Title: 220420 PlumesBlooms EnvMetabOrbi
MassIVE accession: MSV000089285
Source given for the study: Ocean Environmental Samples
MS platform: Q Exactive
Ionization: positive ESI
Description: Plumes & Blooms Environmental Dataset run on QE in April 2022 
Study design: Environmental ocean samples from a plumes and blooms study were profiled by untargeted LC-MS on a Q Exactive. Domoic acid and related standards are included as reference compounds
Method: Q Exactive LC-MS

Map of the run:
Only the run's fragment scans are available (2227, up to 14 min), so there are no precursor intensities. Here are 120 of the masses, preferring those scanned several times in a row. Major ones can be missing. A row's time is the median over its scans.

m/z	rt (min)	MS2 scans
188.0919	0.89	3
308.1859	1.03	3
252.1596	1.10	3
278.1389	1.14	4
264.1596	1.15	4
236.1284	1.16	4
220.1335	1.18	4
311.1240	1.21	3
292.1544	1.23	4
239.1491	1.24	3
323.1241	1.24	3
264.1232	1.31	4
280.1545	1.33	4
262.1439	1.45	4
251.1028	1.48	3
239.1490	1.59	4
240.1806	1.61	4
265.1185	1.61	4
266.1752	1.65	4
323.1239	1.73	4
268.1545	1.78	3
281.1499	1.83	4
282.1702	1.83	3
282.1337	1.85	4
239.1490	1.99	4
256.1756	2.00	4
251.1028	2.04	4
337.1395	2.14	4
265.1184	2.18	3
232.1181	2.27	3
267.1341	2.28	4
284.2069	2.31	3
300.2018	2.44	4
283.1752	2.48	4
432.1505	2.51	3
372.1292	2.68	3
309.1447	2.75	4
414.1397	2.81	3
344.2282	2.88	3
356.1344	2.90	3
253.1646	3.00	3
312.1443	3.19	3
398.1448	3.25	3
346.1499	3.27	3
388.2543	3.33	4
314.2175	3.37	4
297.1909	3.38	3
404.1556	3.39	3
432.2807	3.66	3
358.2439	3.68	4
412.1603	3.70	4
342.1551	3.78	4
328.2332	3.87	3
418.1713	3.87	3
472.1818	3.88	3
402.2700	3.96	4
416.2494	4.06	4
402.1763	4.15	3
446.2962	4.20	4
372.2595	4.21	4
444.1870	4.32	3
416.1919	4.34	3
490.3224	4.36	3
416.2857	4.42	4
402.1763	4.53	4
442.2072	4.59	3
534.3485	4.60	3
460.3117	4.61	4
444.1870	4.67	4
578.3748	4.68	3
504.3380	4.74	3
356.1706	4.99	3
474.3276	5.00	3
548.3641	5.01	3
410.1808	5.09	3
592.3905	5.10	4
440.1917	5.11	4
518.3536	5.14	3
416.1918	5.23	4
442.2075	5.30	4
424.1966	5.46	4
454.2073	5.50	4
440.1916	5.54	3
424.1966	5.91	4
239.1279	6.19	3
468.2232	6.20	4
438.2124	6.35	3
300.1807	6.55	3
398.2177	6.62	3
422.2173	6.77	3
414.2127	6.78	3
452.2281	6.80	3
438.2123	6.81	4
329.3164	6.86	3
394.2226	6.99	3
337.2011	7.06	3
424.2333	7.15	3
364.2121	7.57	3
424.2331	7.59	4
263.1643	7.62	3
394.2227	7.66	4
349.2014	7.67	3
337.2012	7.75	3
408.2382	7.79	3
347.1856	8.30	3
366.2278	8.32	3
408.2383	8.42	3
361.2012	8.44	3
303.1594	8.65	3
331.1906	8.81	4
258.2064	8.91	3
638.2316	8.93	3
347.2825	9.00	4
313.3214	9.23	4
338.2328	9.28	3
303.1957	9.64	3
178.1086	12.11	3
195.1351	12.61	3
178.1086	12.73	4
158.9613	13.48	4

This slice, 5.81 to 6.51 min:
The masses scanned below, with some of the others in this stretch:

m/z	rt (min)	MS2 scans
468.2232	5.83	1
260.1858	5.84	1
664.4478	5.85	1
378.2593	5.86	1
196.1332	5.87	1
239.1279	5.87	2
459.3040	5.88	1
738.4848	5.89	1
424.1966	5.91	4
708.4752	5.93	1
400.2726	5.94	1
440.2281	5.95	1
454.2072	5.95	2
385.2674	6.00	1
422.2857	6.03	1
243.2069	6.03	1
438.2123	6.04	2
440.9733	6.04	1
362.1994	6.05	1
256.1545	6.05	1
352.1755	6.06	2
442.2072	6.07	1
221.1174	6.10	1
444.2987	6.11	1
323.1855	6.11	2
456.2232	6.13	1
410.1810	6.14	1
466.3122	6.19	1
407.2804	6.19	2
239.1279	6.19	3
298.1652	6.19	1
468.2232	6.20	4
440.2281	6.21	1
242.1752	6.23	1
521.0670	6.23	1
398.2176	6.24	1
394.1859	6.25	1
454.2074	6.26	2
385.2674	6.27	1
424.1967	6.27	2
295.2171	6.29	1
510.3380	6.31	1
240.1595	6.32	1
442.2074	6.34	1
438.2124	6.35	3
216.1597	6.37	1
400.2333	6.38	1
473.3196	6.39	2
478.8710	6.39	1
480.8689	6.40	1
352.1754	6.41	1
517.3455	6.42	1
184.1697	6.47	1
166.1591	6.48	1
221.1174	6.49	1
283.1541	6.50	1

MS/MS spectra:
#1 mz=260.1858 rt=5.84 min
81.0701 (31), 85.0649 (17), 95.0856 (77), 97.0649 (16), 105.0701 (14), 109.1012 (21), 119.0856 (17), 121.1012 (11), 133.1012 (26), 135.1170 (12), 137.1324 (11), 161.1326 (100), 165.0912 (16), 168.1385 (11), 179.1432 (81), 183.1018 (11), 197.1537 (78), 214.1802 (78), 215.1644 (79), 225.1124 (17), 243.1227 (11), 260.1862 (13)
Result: The ion is C13H26NO4+. Estimated probability 0.99.
Annotated peaks:
81.0701 C6H9+
85.0649 C5H9O+
95.0856 C7H11+
97.0649 C6H9O+
105.0701 C8H9+
109.1012 C8H13+
119.0856 C9H11+
121.1012 C9H13+
133.1012 C10H13+
135.1170 C10H15+
137.1324 C10H17+
161.1326 C12H17+
165.0912 C10H13O2+
168.1385 C10H18NO+ (C3H8O3 lost)
179.1432 C12H19O+
183.1018 C10H15O3+
197.1537 C12H21O2+ (CH5NO2 lost)
214.1802 C12H24NO2+ (CH2O2 lost)
215.1644 C12H23O3+ (CH3NO lost)
260.1862 C13H26NO4+ (precursor)

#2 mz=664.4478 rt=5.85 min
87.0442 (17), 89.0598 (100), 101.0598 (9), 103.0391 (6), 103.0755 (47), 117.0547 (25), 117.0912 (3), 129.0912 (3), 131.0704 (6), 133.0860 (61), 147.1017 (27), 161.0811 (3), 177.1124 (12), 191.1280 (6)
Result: C30H66NO14+; most likely C30H62O14 as [M+NH4]+. No structure assigned. Estimated probability 0.96. Likely class: Organooxygen compounds.
Annotated peaks:
87.0442 C4H7O2+
89.0598 C4H9O2+
101.0598 C5H9O2+
103.0391 C4H7O3+
103.0755 C5H11O2+
117.0547 C5H9O3+
131.0704 C6H11O3+
133.0860 C6H13O3+
147.1017 C7H15O3+
177.1124 C8H17O4+
191.1280 C9H19O4+

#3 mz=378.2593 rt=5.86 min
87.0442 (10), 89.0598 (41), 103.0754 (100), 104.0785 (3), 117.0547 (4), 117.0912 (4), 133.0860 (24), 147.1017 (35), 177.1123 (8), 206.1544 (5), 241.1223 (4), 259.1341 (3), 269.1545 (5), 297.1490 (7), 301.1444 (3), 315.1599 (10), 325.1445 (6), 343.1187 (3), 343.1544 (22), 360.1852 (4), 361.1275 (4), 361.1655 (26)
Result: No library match. No formula scored well. Small ions: 147.1017 C7H15O3+, 133.0860 C6H13O3+, 103.0754 C5H11O2+, 89.0598 C4H9O2+, 87.0442 C4H7O2+. Possible markers: 133.0860 (polyethylene glycol unit), 89.0598 (polyethylene glycol unit).

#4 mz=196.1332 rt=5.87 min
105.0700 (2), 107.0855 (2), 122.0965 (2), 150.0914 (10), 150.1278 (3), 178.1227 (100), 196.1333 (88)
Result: The ion is C11H18NO2+. Estimated probability 1.00.
Annotated peaks:
150.0914 C9H12NO+ (C2H6O lost)
178.1227 C11H16NO+ (H2O lost)
196.1333 C11H18NO2+ (precursor)

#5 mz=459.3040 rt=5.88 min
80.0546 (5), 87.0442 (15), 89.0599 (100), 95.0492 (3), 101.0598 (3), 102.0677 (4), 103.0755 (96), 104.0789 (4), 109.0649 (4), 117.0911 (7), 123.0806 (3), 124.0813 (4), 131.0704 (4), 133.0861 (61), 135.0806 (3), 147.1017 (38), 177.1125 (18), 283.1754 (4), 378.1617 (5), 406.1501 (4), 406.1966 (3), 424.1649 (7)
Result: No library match. No formula scored well. Small ions: 147.1017 C7H15O3+, 133.0861 C6H13O3+, 117.0911 C6H13O2+, 103.0755 C5H11O2+, 89.0599 C4H9O2+, 87.0442 C4H7O2+. Possible markers: 133.0861 (polyethylene glycol unit), 89.0599 (polyethylene glycol unit).

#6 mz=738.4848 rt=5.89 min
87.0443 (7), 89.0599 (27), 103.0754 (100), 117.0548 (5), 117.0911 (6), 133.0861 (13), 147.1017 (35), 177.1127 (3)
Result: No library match. No formula scored well. Small ions: 147.1017 C7H15O3+, 133.0861 C6H13O3+, 117.0911 C6H13O2+, 117.0548 C5H9O3+, 103.0754 C5H11O2+, 89.0599 C4H9O2+, 87.0443 C4H7O2+. Possible markers: 89.0599 (polyethylene glycol unit).

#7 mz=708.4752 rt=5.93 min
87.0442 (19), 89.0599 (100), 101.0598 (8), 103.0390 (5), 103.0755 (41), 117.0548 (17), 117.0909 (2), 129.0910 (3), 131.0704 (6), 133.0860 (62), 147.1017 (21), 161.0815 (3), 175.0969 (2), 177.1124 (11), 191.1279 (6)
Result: C32H70NO15+; most likely C32H66O15 as [M+NH4]+. No structure assigned. Estimated probability 0.84. Likely class: Organooxygen compounds.
Annotated peaks:
87.0442 C4H7O2+
89.0599 C4H9O2+
101.0598 C5H9O2+
103.0390 C4H7O3+
103.0755 C5H11O2+
117.0548 C5H9O3+
131.0704 C6H11O3+
133.0860 C6H13O3+
147.1017 C7H15O3+
177.1124 C8H17O4+
191.1279 C9H19O4+

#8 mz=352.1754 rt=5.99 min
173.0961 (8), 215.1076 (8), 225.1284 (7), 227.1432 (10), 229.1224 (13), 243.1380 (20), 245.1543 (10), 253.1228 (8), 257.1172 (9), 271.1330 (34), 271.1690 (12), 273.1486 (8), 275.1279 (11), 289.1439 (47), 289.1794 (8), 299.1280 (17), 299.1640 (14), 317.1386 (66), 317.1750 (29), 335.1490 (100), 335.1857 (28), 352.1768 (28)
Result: The ion is C18H26NO6+. Estimated probability 1.00.
Annotated peaks:
173.0961 C12H13O+
215.1076 C14H15O2+
225.1284 C16H17O+
227.1432 C16H19O+
229.1224 C15H17O2+
243.1380 C16H19O2+
245.1543 C16H21O2+
253.1228 C17H17O2+
257.1172 C16H17O3+
271.1330 C17H19O3+
273.1486 C17H21O3+ (CH5NO3 lost)
275.1279 C16H19O4+ (C2H7NO2 lost)
289.1439 C17H21O4+ (CH5NO2 lost)
299.1280 C18H19O4+ (2 H2O + NH3 lost)
317.1386 C18H21O5+ (H2O + NH3 lost)
335.1490 C18H23O6+ (NH3 lost)
352.1768 C18H26NO6+ (precursor)

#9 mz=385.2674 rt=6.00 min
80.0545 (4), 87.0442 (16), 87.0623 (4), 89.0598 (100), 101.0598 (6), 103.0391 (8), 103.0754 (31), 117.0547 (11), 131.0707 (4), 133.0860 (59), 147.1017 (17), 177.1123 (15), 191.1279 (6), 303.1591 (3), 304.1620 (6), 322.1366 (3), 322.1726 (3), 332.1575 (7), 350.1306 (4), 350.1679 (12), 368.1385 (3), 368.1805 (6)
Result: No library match. No formula scored well. Small ions: 147.1017 C7H15O3+, 133.0860 C6H13O3+, 117.0547 C5H9O3+, 103.0754 C5H11O2+, 103.0391 C4H7O3+, 101.0598 C5H9O2+, 89.0598 C4H9O2+, 87.0442 C4H7O2+. Possible markers: 133.0860 (polyethylene glycol unit), 89.0598 (polyethylene glycol unit).

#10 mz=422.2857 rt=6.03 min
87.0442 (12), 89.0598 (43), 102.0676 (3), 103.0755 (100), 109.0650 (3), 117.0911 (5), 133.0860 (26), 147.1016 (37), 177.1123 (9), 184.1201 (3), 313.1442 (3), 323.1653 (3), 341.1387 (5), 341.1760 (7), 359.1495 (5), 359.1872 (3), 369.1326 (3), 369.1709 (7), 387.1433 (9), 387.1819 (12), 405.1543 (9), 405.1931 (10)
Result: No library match. No formula scored well. Small ions: 147.1016 C7H15O3+, 133.0860 C6H13O3+, 117.0911 C6H13O2+, 103.0755 C5H11O2+, 89.0598 C4H9O2+, 87.0442 C4H7O2+. Possible markers: 133.0860 (polyethylene glycol unit), 89.0598 (polyethylene glycol unit).

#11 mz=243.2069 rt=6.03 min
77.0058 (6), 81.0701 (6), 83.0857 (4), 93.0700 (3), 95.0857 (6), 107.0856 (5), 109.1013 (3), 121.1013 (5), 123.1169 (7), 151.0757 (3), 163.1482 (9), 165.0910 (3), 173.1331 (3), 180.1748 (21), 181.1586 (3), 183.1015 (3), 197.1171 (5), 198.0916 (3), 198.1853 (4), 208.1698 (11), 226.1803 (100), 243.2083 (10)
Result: C13H27N2O2+; most likely C13H26N2O2 as [M+H]+. No structure assigned. Estimated probability 0.87. Likely class: Fatty Acyls.
Possible structures for C13H26N2O2 [M+H]+ (probability):
tridecanediamide, NC(=O)CCCCCCCCCCCC(N)=O: 39%
other: 61%
Annotated peaks:
81.0701 C6H9+
95.0857 C7H11+
107.0856 C8H11+
121.1013 C9H13+
123.1169 C9H15+
163.1482 C12H19+
180.1748 C12H22N+ (CH5NO2 lost)
198.1853 C12H24NO+ (CH3NO lost)
208.1698 C13H22NO+ (H2O + NH3 lost)
226.1803 C13H24NO2+ (NH3 lost)
243.2083 C13H27N2O2+ (precursor)

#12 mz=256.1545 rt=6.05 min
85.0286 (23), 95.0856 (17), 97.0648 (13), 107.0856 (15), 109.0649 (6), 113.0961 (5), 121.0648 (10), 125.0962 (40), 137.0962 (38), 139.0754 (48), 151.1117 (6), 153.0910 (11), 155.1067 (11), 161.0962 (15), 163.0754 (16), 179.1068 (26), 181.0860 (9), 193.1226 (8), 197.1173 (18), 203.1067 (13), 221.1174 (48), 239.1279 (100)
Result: C13H22NO4+; most likely C13H18O4 as [M+NH4]+. No structure assigned. Estimated probability 0.99.
Annotated peaks:
85.0286 C4H5O2+
95.0856 C7H11+
97.0648 C6H9O+
107.0856 C8H11+
109.0649 C7H9O+
113.0961 C7H13O+
121.0648 C8H9O+
125.0962 C8H13O+
137.0962 C9H13O+
139.0754 C8H11O2+
151.1117 C10H15O+
153.0910 C9H13O2+
155.1067 C9H15O2+
161.0962 C11H13O+
163.0754 C10H11O2+
179.1068 C11H15O2+ (C2H7NO2 lost)
181.0860 C10H13O3+ (C3H9NO lost)
193.1226 C12H17O2+ (CH5NO2 lost)
197.1173 C11H17O3+ (C2H5NO lost)
203.1067 C13H15O2+ (2 H2O + NH3 lost)
221.1174 C13H17O3+ (H2O + NH3 lost)
239.1279 C13H19O4+ (NH3 lost)

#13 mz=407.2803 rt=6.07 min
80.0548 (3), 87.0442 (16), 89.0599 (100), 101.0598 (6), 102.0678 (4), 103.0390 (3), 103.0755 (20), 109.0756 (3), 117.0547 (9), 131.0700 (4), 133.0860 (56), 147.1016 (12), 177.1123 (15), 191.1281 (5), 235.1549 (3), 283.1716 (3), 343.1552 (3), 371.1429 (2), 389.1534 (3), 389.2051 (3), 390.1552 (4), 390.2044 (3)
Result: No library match. Formula candidates: C24H39O5+, score 0.35. Small ions: 147.1016 C7H15O3+, 133.0860 C6H13O3+, 117.0547 C5H9O3+, 103.0755 C5H11O2+, 101.0598 C5H9O2+, 89.0599 C4H9O2+, 87.0442 C4H7O2+. Possible markers: 133.0860 (polyethylene glycol unit), 89.0599 (polyethylene glycol unit).

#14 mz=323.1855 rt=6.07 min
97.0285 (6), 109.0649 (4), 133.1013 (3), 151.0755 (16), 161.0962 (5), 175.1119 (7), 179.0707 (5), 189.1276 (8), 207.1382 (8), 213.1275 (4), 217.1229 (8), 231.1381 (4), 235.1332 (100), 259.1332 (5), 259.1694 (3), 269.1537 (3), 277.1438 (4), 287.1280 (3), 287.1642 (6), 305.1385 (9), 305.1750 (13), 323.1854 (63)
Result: The ion is C18H27O5+. Estimated probability 1.00.
Annotated peaks:
97.0285 C5H5O2+
151.0755 C9H11O2+
161.0962 C11H13O+
175.1119 C12H15O+
179.0707 C10H11O3+
189.1276 C13H17O+
207.1382 C13H19O2+
213.1275 C15H17O+
217.1229 C14H17O2+
235.1332 C14H19O3+ (C4H8O2 lost)
259.1332 C16H19O3+
287.1642 C18H23O3+ (2 H2O lost)
305.1750 C18H25O4+ (H2O lost)
323.1854 C18H27O5+ (precursor)

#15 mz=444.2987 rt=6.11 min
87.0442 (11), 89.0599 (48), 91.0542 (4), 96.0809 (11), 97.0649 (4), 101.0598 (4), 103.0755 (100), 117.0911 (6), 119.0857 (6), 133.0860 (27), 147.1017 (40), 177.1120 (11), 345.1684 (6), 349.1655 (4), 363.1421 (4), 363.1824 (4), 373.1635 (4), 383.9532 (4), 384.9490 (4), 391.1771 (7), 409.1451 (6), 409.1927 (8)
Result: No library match. No formula scored well. Small ions: 147.1017 C7H15O3+, 133.0860 C6H13O3+, 119.0857 C9H11+, 117.0911 C6H13O2+, 103.0755 C5H11O2+, 96.0809 C6H10N+, 89.0599 C4H9O2+, 87.0442 C4H7O2+. Possible markers: 133.0860 (polyethylene glycol unit), 89.0599 (polyethylene glycol unit).

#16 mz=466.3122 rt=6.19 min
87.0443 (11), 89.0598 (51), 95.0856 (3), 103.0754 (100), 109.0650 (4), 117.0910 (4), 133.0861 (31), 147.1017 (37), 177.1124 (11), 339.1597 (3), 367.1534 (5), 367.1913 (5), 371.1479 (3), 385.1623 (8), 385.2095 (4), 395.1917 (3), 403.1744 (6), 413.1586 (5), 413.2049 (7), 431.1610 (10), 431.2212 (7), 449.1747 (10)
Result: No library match. Formula candidates: C21H44N3O8+, score 0.44. Small ions: 147.1017 C7H15O3+, 133.0861 C6H13O3+, 103.0754 C5H11O2+, 89.0598 C4H9O2+, 87.0443 C4H7O2+. Possible markers: 133.0861 (polyethylene glycol unit), 89.0598 (polyethylene glycol unit).

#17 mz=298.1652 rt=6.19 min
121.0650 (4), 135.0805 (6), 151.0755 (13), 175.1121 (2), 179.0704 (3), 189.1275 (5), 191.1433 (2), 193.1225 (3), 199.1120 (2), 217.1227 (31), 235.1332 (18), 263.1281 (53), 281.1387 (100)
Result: C15H24NO5+; most likely C15H20O5 as [M+NH4]+. No structure assigned. Estimated probability 1.00.
Annotated peaks:
135.0805 C9H11O+
151.0755 C9H11O2+
189.1275 C13H17O+
217.1227 C14H17O2+
235.1332 C14H19O3+ (CH5NO2 lost)
263.1281 C15H19O4+ (H2O + NH3 lost)
281.1387 C15H21O5+ (NH3 lost)

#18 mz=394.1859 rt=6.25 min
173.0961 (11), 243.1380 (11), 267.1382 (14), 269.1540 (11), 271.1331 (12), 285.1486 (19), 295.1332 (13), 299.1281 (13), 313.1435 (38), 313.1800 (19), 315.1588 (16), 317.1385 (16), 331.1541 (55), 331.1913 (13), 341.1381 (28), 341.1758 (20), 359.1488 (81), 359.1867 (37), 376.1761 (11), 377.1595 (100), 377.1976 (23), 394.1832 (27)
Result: The ion is C20H28NO7+. Estimated probability 1.00.
Annotated peaks:
173.0961 C12H13O+
243.1380 C16H19O2+
267.1382 C18H19O2+
269.1540 C18H21O2+
271.1331 C17H19O3+
285.1486 C18H21O3+
295.1332 C19H19O3+
299.1281 C18H19O4+
313.1435 C19H21O4+
315.1588 C19H23O4+ (CH5NO3 lost)
317.1385 C18H21O5+ (C2H7NO2 lost)
331.1541 C19H23O5+ (CH5NO2 lost)
341.1381 C20H21O5+ (2 H2O + NH3 lost)
359.1488 C20H23O6+ (H2O + NH3 lost)
376.1761 C20H26NO6+ (H2O lost)
377.1595 C20H25O7+ (NH3 lost)
394.1832 C20H28NO7+ (precursor)

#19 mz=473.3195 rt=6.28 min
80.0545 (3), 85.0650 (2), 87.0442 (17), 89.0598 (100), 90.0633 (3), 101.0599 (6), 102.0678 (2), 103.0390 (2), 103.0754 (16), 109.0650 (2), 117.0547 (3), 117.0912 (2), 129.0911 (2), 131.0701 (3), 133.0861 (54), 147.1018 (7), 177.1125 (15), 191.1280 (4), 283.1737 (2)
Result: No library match. No formula scored well. Small ions: 147.1018 C7H15O3+, 133.0861 C6H13O3+, 103.0754 C5H11O2+, 101.0599 C5H9O2+, 89.0598 C4H9O2+, 87.0442 C4H7O2+. Possible markers: 133.0861 (polyethylene glycol unit), 89.0598 (polyethylene glycol unit).

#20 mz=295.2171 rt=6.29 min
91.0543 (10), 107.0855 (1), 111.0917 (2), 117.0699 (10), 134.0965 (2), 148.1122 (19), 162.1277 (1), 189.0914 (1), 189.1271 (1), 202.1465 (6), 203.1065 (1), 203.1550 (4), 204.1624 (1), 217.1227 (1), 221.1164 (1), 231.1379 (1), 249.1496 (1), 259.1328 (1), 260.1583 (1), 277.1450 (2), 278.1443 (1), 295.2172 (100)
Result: The ion is C20H27N2+. Estimated probability 1.00. Likely class: Organonitrogen compounds.
Annotated peaks:
91.0543 C7H7+
111.0917 C6H11N2+
117.0699 C9H9+
134.0965 C9H12N+
148.1122 C10H14N+
162.1277 C11H16N+
202.1465 C13H18N2+•
203.1550 C13H19N2+ (C7H8 lost)
295.2172 C20H27N2+ (precursor)

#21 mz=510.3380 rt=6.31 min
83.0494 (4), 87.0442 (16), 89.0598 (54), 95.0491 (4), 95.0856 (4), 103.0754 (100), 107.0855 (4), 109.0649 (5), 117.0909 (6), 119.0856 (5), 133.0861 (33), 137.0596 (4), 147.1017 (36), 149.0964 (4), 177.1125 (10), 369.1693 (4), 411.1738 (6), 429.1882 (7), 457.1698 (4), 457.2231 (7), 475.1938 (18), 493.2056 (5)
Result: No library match. No formula scored well. Small ions: 147.1017 C7H15O3+, 133.0861 C6H13O3+, 117.0909 C6H13O2+, 109.0649 C7H9O+, 103.0754 C5H11O2+, 89.0598 C4H9O2+, 87.0442 C4H7O2+. Possible markers: 133.0861 (polyethylene glycol unit), 89.0598 (polyethylene glycol unit).

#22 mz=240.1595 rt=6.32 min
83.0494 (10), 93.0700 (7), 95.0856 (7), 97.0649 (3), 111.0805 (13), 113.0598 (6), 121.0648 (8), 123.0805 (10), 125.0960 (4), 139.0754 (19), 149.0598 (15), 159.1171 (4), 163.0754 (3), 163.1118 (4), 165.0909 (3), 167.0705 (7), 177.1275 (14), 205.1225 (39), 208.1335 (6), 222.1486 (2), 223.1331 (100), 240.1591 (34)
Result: The ion is C13H22NO3+. Estimated probability 1.00.
Annotated peaks:
83.0494 C5H7O+
93.0700 C7H9+
95.0856 C7H11+
111.0805 C7H11O+
113.0598 C6H9O2+
121.0648 C8H9O+
123.0805 C8H11O+
139.0754 C8H11O2+
163.1118 C11H15O+ (C2H7NO2 lost)
167.0705 C9H11O3+ (C4H11N lost)
177.1275 C12H17O+ (CH5NO2 lost)
205.1225 C13H17O2+ (H2O + NH3 lost)
208.1335 C12H18NO2+ (CH4O lost)
223.1331 C13H19O3+ (NH3 lost)
240.1591 C13H22NO3+ (precursor)

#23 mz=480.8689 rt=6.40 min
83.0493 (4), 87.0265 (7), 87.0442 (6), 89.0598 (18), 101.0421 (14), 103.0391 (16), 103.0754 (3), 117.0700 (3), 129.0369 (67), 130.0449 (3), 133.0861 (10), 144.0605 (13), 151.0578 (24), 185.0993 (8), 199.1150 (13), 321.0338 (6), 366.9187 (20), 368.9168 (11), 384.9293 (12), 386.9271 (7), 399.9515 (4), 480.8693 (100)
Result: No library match. No formula scored well. Small ions: 133.0861 C6H13O3+, 117.0700 C9H9+, 103.0754 C5H11O2+, 103.0391 C4H7O3+, 89.0598 C4H9O2+, 87.0442 C4H7O2+, 83.0493 C5H7O+. Possible markers: 89.0598 (polyethylene glycol unit).

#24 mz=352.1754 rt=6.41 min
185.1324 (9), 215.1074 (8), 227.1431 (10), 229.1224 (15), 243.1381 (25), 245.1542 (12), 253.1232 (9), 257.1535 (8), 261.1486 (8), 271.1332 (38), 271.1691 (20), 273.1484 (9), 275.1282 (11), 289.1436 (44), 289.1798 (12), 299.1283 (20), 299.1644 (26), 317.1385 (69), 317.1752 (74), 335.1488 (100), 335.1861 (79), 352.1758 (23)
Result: C18H26NO6+; most likely C18H22O6 as [M+NH4]+. No structure assigned. Estimated probability 0.99.
Annotated peaks:
185.1324 C14H17+
215.1074 C14H15O2+
227.1431 C16H19O+
229.1224 C15H17O2+
243.1381 C16H19O2+
245.1542 C16H21O2+
253.1232 C17H17O2+
257.1535 C17H21O2+ (CH5NO4 lost)
261.1486 C16H21O3+ (C2H5NO3 lost)
271.1332 C17H19O3+
273.1484 C17H21O3+ (CH5NO3 lost)
275.1282 C16H19O4+ (C2H7NO2 lost)
289.1436 C17H21O4+ (CH5NO2 lost)
299.1283 C18H19O4+ (2 H2O + NH3 lost)
317.1385 C18H21O5+ (H2O + NH3 lost)
335.1488 C18H23O6+ (NH3 lost)
352.1758 C18H26NO6+ (precursor)

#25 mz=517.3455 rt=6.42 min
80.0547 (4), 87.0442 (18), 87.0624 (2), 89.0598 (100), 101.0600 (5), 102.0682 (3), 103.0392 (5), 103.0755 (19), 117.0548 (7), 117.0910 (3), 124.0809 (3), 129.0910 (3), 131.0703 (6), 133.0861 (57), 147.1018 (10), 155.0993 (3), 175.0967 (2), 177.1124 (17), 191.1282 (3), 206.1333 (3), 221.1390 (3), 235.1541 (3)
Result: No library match. No formula scored well. Small ions: 147.1018 C7H15O3+, 133.0861 C6H13O3+, 131.0703 C6H11O3+, 117.0548 C5H9O3+, 103.0755 C5H11O2+, 103.0392 C4H7O3+, 89.0598 C4H9O2+, 87.0442 C4H7O2+. Possible markers: 133.0861 (polyethylene glycol unit), 89.0598 (polyethylene glycol unit).

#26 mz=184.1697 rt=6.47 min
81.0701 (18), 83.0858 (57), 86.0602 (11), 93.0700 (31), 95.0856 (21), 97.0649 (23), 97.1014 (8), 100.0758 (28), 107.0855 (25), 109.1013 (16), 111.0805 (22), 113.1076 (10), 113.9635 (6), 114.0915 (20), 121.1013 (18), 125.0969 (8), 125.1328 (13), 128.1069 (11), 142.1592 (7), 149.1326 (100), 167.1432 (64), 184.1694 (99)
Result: The ion is C11H22NO+. Estimated probability 1.00.
Annotated peaks:
81.0701 C6H9+
83.0858 C6H11+
86.0602 C4H8NO+ (C7H14 lost)
93.0700 C7H9+
95.0856 C7H11+ (C4H11NO lost)
97.0649 C6H9O+ (C5H13N lost)
97.1014 C7H13+ (C4H9NO lost)
100.0758 C5H10NO+ (C6H12 lost)
107.0855 C8H11+
109.1013 C8H13+ (C3H9NO lost)
111.0805 C7H11O+ (C4H11N lost)
114.0915 C6H12NO+ (C5H10 lost)
121.1013 C9H13+
125.0969 C8H13O+ (C3H9N lost)
125.1328 C9H17+ (C2H5NO lost)
128.1069 C7H14NO+ (C4H8 lost)
142.1592 C9H20N+ (C2H2O lost)
149.1326 C11H17+ (H2O + NH3 lost)
167.1432 C11H19O+ (NH3 lost)
184.1694 C11H22NO+ (precursor)

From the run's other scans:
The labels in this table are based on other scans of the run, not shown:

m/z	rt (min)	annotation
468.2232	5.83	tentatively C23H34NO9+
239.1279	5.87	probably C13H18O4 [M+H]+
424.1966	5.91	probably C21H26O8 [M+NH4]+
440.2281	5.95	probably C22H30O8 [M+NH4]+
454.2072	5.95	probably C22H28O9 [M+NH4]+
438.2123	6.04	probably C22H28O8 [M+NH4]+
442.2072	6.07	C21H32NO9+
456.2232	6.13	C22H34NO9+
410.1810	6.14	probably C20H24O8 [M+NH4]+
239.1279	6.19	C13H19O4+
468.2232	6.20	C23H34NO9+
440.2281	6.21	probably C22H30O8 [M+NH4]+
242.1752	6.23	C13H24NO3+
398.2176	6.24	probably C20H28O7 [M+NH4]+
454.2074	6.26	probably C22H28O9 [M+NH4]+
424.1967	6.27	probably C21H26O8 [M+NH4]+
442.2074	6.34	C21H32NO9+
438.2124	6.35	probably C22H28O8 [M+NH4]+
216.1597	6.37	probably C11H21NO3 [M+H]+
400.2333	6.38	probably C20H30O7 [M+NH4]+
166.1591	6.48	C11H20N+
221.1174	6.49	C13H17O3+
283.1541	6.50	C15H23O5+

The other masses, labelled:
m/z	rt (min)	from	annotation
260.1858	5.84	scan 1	C13H26NO4+
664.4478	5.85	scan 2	probably C30H62O14 [M+NH4]+, in a PEG-type series, so probably a contaminant
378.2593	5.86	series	probably an ethoxylated polymer, in a series with steps of C2H4O
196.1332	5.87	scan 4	C11H18NO2+
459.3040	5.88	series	probably an ethoxylated polymer, in a series with steps of C2H4O
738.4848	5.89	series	probably an ethoxylated polymer, in a series with steps of C2H4O
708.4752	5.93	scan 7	probably C32H66O15 [M+NH4]+, in a PEG-type series, so probably a contaminant
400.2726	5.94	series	probably an ethoxylated polymer, in a series with steps of C2H4O
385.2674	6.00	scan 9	no label
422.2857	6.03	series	probably an ethoxylated polymer, in a series with steps of C2H4O
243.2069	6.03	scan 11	probably C13H26N2O2 [M+H]+
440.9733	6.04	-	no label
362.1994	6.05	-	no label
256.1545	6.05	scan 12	probably C13H18O4 [M+NH4]+
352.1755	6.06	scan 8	C18H26NO6+
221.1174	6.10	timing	probably [M+H-H2O]+ of the molecule that gives 256.1545 (C13H18O4)
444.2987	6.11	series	probably an ethoxylated polymer, in a series with steps of C2H4O
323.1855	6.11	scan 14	C18H27O5+
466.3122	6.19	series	probably an ethoxylated polymer, in a series with steps of C2H4O
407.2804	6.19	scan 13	no label
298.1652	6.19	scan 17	probably C15H20O5 [M+NH4]+
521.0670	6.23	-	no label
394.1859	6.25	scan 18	C20H28NO7+
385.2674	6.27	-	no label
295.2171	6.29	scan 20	C20H27N2+
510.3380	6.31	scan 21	no label
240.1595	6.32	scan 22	C13H22NO3+
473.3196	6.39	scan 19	no label
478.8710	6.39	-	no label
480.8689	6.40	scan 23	no label
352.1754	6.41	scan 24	probably C18H22O6 [M+NH4]+
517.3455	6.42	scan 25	no label
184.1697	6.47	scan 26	C11H22NO+

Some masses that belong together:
- At 6.05 min, 2 masses probably come from one molecule, C13H18O4: 256.1545 [M+NH4]+ and 221.1174 [M+H-H2O]+.